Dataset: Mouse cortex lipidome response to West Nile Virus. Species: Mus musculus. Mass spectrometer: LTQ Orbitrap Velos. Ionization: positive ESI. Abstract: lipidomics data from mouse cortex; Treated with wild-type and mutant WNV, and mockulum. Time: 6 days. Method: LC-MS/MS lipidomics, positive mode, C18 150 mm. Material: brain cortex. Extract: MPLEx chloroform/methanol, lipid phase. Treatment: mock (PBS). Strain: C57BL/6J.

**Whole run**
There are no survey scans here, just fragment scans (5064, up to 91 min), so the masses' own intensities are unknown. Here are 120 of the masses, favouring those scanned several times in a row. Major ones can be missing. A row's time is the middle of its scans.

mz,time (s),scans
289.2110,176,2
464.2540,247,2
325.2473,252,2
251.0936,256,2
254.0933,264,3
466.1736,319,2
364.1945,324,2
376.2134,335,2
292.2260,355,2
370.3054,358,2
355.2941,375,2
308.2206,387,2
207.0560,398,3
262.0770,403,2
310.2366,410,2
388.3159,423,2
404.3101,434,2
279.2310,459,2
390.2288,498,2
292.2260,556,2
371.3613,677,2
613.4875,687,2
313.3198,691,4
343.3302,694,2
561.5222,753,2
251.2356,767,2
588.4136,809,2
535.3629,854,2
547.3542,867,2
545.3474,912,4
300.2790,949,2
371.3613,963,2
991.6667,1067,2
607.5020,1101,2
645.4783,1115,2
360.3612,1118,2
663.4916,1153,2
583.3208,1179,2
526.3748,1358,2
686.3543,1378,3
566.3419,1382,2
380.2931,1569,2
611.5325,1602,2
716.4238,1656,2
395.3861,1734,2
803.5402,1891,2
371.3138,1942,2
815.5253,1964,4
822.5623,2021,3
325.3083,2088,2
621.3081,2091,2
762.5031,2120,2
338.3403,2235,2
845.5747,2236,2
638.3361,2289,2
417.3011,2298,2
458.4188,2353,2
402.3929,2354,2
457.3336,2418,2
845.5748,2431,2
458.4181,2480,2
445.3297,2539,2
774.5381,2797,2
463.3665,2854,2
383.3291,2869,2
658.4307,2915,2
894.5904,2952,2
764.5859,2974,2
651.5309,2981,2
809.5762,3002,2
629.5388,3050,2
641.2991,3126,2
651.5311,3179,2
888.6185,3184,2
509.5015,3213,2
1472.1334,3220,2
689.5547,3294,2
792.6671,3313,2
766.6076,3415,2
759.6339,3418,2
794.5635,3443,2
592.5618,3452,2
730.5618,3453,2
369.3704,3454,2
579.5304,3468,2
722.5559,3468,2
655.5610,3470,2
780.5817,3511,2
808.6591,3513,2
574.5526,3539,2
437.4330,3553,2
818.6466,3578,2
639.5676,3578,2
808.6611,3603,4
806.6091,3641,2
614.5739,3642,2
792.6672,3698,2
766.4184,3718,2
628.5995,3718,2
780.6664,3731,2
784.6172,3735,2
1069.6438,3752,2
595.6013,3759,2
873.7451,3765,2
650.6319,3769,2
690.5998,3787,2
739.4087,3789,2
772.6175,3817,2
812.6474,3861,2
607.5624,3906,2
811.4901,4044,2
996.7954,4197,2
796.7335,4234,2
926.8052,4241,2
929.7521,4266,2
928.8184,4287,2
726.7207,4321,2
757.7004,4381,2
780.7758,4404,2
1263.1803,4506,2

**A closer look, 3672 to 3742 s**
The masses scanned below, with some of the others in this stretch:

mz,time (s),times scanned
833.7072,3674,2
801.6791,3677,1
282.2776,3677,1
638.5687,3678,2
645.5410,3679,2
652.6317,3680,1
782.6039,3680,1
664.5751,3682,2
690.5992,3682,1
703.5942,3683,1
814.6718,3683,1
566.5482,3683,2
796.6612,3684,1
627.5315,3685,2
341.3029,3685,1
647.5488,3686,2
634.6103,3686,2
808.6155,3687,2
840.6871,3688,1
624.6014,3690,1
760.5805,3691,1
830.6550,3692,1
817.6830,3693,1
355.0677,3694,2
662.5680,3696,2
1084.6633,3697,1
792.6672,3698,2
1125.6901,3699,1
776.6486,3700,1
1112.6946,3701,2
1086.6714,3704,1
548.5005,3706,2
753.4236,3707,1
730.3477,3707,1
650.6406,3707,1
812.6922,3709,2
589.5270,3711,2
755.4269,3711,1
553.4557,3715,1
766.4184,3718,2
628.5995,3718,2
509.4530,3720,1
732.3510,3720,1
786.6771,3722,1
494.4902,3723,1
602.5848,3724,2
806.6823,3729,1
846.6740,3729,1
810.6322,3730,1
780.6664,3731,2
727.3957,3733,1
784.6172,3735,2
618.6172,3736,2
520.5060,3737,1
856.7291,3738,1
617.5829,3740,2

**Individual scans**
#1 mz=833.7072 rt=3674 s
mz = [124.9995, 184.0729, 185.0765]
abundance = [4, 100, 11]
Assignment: Likely formula C47H97N2O7P ([M+H]+, ion C47H98N2O7P+).

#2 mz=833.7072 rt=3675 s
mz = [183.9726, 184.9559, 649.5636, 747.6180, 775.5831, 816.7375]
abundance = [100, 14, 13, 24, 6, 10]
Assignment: Best ion formula, uncertain: C47H98N2O7P+. A better scan would help confirm this.

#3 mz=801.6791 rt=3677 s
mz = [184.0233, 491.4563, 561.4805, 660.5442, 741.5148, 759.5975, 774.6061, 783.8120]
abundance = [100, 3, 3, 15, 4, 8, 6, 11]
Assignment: Ion formula C46H94N2O6P+; adduct and structure open. A better scan would help confirm this.

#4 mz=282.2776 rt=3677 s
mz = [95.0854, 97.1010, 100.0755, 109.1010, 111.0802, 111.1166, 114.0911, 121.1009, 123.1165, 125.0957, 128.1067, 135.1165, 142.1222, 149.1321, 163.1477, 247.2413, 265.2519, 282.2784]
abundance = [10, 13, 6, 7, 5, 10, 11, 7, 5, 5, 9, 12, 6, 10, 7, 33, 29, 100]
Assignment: Precursor loses NH3 to 265.2519, H2O + NH3 to 247.2413. Tentatively the lipid FA 18:1 amide (C18H35NO, [M+H]+).

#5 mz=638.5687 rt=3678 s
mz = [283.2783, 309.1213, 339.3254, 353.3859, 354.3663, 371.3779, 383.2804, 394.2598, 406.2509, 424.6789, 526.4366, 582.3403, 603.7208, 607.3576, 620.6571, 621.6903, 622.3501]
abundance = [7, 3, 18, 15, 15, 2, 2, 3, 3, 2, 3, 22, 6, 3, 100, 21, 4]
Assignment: Best ion formula, uncertain: C39H76NO5+. Some main peaks are unassigned, so the spectrum may be mixed.

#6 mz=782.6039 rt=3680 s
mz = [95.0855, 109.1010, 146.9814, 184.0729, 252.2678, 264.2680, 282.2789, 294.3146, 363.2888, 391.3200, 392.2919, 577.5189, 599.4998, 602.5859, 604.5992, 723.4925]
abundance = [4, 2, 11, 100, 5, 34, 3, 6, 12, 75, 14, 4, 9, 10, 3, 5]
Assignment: Best ion formula, uncertain: C45H85NO7P+.

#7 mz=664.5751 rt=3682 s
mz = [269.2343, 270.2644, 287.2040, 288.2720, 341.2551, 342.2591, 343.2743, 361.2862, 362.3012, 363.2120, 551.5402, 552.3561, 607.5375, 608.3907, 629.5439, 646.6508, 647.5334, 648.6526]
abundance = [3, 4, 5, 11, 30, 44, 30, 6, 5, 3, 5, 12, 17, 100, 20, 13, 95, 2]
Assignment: Best ion formula, uncertain: C41H76NO5+. The selected precursor is its M+2 isotope peak.

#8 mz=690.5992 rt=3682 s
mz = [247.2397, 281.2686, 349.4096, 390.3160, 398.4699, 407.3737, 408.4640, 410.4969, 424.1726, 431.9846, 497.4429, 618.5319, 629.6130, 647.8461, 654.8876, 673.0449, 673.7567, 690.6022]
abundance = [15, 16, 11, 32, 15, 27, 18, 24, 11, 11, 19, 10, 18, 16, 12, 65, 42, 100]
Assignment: Best ion formula, uncertain: C43H80NO5+. A better scan would help confirm this.

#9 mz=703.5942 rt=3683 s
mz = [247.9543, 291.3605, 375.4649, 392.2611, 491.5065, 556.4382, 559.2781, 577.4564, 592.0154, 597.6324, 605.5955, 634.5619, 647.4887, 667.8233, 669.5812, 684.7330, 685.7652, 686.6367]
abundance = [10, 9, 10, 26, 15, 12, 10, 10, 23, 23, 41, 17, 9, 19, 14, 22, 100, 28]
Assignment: Best ion formula, uncertain: C43H79N2O5+. This ion alone may not settle the call.

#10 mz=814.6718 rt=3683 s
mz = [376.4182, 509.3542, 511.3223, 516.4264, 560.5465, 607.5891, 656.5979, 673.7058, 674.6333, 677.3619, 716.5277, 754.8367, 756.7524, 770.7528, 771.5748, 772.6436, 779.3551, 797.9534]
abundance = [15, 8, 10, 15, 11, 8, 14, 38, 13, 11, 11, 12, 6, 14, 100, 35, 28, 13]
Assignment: Best ion formula, uncertain: C47H92NO9+. This ion alone may not settle the call.

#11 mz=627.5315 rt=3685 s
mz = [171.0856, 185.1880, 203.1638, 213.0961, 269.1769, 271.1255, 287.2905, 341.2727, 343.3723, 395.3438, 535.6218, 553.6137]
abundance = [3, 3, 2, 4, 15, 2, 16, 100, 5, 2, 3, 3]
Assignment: Ion formula C41H71O4+; adduct and structure open. A better scan would help confirm this. Some main peaks are unassigned, so the spectrum may be mixed.

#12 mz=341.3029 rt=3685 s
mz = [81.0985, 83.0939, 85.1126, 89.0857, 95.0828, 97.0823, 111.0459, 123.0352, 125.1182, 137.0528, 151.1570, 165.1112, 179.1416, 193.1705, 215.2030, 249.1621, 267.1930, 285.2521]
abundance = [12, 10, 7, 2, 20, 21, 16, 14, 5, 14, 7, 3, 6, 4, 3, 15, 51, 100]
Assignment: Best ion formula, uncertain: C21H41O3+. A better scan would help confirm this. Some main peaks are unassigned, so the spectrum may be mixed.

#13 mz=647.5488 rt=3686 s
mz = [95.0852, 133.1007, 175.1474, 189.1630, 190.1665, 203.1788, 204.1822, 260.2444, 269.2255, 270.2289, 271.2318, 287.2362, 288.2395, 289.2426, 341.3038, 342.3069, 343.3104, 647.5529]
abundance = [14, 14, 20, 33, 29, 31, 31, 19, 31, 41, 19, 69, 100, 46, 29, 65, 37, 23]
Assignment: By mass alone: 133.1007 C10H13+, 95.0852 C7H11+.

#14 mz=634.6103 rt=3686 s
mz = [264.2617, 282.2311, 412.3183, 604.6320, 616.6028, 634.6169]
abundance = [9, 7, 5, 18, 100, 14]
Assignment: Precursor loses H2O to 616.6028. Likely the lipid Cer 41:2;O2 (C41H79NO3, [M+H]+).

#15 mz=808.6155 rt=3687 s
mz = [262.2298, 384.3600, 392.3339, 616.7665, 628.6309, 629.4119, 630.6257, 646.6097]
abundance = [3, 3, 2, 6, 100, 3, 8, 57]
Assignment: Best ion formula, uncertain: C47H87NO7P+. A better scan would help confirm this.

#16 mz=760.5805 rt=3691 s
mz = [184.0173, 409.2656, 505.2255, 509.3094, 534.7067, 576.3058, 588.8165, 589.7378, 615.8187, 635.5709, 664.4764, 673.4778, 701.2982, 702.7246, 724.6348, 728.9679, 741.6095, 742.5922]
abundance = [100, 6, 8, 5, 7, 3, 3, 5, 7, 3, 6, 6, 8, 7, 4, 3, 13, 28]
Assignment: Ion formula C42H83NO8P+; adduct and structure open. A better scan would help confirm this.

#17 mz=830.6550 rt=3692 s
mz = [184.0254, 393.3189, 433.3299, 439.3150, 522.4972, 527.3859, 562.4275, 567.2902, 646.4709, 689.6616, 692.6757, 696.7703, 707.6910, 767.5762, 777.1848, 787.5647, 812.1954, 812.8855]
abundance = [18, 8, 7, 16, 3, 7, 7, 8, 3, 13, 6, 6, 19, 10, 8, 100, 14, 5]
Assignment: Best ion formula, uncertain: C47H93NO8P+. A better scan would help confirm this.

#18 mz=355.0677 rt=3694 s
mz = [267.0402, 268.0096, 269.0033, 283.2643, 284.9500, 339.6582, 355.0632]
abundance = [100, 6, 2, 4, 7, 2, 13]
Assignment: Likely siloxane background ion. A better scan would help confirm this.

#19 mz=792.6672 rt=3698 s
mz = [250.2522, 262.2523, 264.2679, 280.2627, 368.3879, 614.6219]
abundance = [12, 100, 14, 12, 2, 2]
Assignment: Tentatively the lipid HexCer 42:2;O2 (C48H91NO8, [M+H-H2O]+).

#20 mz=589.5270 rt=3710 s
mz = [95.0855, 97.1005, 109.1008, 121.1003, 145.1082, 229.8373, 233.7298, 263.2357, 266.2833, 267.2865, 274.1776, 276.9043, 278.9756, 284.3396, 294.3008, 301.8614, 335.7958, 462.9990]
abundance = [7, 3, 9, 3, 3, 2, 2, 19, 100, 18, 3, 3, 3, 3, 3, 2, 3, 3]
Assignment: Best ion formula, uncertain: C37H69N2O3+. This ion alone may not settle the call.

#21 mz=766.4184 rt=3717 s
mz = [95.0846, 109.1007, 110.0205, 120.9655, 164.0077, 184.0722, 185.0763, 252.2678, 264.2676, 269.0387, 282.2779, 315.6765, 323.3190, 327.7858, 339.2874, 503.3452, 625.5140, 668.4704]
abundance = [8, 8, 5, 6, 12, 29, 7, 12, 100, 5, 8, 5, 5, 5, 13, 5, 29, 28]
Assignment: By mass alone: 109.1007 C8H13+, 95.0846 C7H11+.

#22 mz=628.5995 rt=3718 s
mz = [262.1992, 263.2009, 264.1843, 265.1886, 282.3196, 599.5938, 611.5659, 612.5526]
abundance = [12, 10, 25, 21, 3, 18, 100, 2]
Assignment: Ion formula C42H78NO2+; adduct and structure open. A better scan would help confirm this.

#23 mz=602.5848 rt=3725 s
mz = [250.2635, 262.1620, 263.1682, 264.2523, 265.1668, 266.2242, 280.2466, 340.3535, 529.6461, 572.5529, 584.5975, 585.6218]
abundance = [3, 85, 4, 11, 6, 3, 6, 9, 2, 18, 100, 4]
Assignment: Ion formula C40H76NO2+; adduct and structure open. A better scan would help confirm this. Some main peaks are unassigned, so the spectrum may be mixed.

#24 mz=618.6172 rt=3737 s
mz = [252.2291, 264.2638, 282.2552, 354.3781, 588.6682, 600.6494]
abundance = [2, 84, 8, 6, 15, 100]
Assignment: Likely inorganic or metal-containing ion.

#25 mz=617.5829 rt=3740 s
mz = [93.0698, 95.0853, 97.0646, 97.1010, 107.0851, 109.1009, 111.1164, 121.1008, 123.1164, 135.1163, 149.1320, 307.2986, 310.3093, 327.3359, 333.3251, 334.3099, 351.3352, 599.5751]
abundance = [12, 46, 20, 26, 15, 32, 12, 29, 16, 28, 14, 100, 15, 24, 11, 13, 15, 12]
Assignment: Precursor loses H2O to 599.5751. By mass alone: 135.1163 C10H15+, 121.1008 C9H13+, 109.1009 C8H13+, 97.1010 C7H13+, 95.0853 C7H11+. Tentative formulas, best first: C41H77O3+, score 0.89. Top candidate: [M+H]+ of C41H76O3.

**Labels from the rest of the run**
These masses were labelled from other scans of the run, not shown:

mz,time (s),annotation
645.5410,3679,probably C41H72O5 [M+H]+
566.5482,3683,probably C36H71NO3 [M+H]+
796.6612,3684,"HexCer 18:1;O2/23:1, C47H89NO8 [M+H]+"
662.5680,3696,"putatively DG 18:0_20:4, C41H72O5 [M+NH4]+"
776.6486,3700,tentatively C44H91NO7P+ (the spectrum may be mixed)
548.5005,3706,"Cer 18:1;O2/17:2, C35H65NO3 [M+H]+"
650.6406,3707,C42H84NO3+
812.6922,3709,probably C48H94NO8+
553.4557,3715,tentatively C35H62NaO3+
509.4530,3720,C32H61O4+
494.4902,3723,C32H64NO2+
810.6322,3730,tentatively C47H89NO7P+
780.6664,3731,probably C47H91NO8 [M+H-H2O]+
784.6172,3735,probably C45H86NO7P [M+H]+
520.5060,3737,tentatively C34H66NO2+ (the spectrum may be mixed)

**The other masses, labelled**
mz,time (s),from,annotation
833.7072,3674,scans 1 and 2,probably C47H97N2O7P [M+H]+
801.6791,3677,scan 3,probably C46H94N2O6P+
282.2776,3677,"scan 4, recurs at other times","tentatively FA 18:1 amide, C18H35NO [M+H]+, usually a lab contaminant (perhaps background, or a peak's tail)"
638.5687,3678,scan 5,tentatively C39H76NO5+ (the spectrum may be mixed)
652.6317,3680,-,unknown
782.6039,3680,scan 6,tentatively C45H85NO7P+
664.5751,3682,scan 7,perhaps an isotope peak of C41H76NO5+
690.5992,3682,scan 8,tentatively C43H80NO5+
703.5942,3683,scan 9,tentatively C43H79N2O5+
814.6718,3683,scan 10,tentatively C47H92NO9+
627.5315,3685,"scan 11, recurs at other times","probably C41H71O4+ (the spectrum may be mixed) (perhaps background, or a peak's tail)"
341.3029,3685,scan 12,tentatively C21H41O3+ (the spectrum may be mixed)
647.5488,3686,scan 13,unknown
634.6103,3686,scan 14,"likely Cer 41:2;O2, C41H79NO3 [M+H]+"
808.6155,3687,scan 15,tentatively C47H87NO7P+
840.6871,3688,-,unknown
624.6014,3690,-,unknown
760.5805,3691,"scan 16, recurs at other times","probably C42H83NO8P+ (perhaps background, or a peak's tail)"
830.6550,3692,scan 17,tentatively C47H93NO8P+
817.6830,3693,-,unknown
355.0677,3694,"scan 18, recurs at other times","probably a siloxane background ion (perhaps background, or a peak's tail)"
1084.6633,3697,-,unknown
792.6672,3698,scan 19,"tentatively HexCer 42:2;O2, C48H91NO8 [M+H-H2O]+"
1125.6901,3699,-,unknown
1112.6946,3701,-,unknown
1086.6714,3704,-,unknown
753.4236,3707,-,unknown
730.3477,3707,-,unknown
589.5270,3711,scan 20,tentatively C37H69N2O3+
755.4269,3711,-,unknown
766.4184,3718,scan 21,unknown
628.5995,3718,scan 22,probably C42H78NO2+
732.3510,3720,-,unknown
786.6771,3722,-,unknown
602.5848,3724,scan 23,probably C40H76NO2+ (the spectrum may be mixed)
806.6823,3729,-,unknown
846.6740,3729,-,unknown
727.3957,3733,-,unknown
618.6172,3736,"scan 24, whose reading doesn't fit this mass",unknown
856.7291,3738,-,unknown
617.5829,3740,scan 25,unknown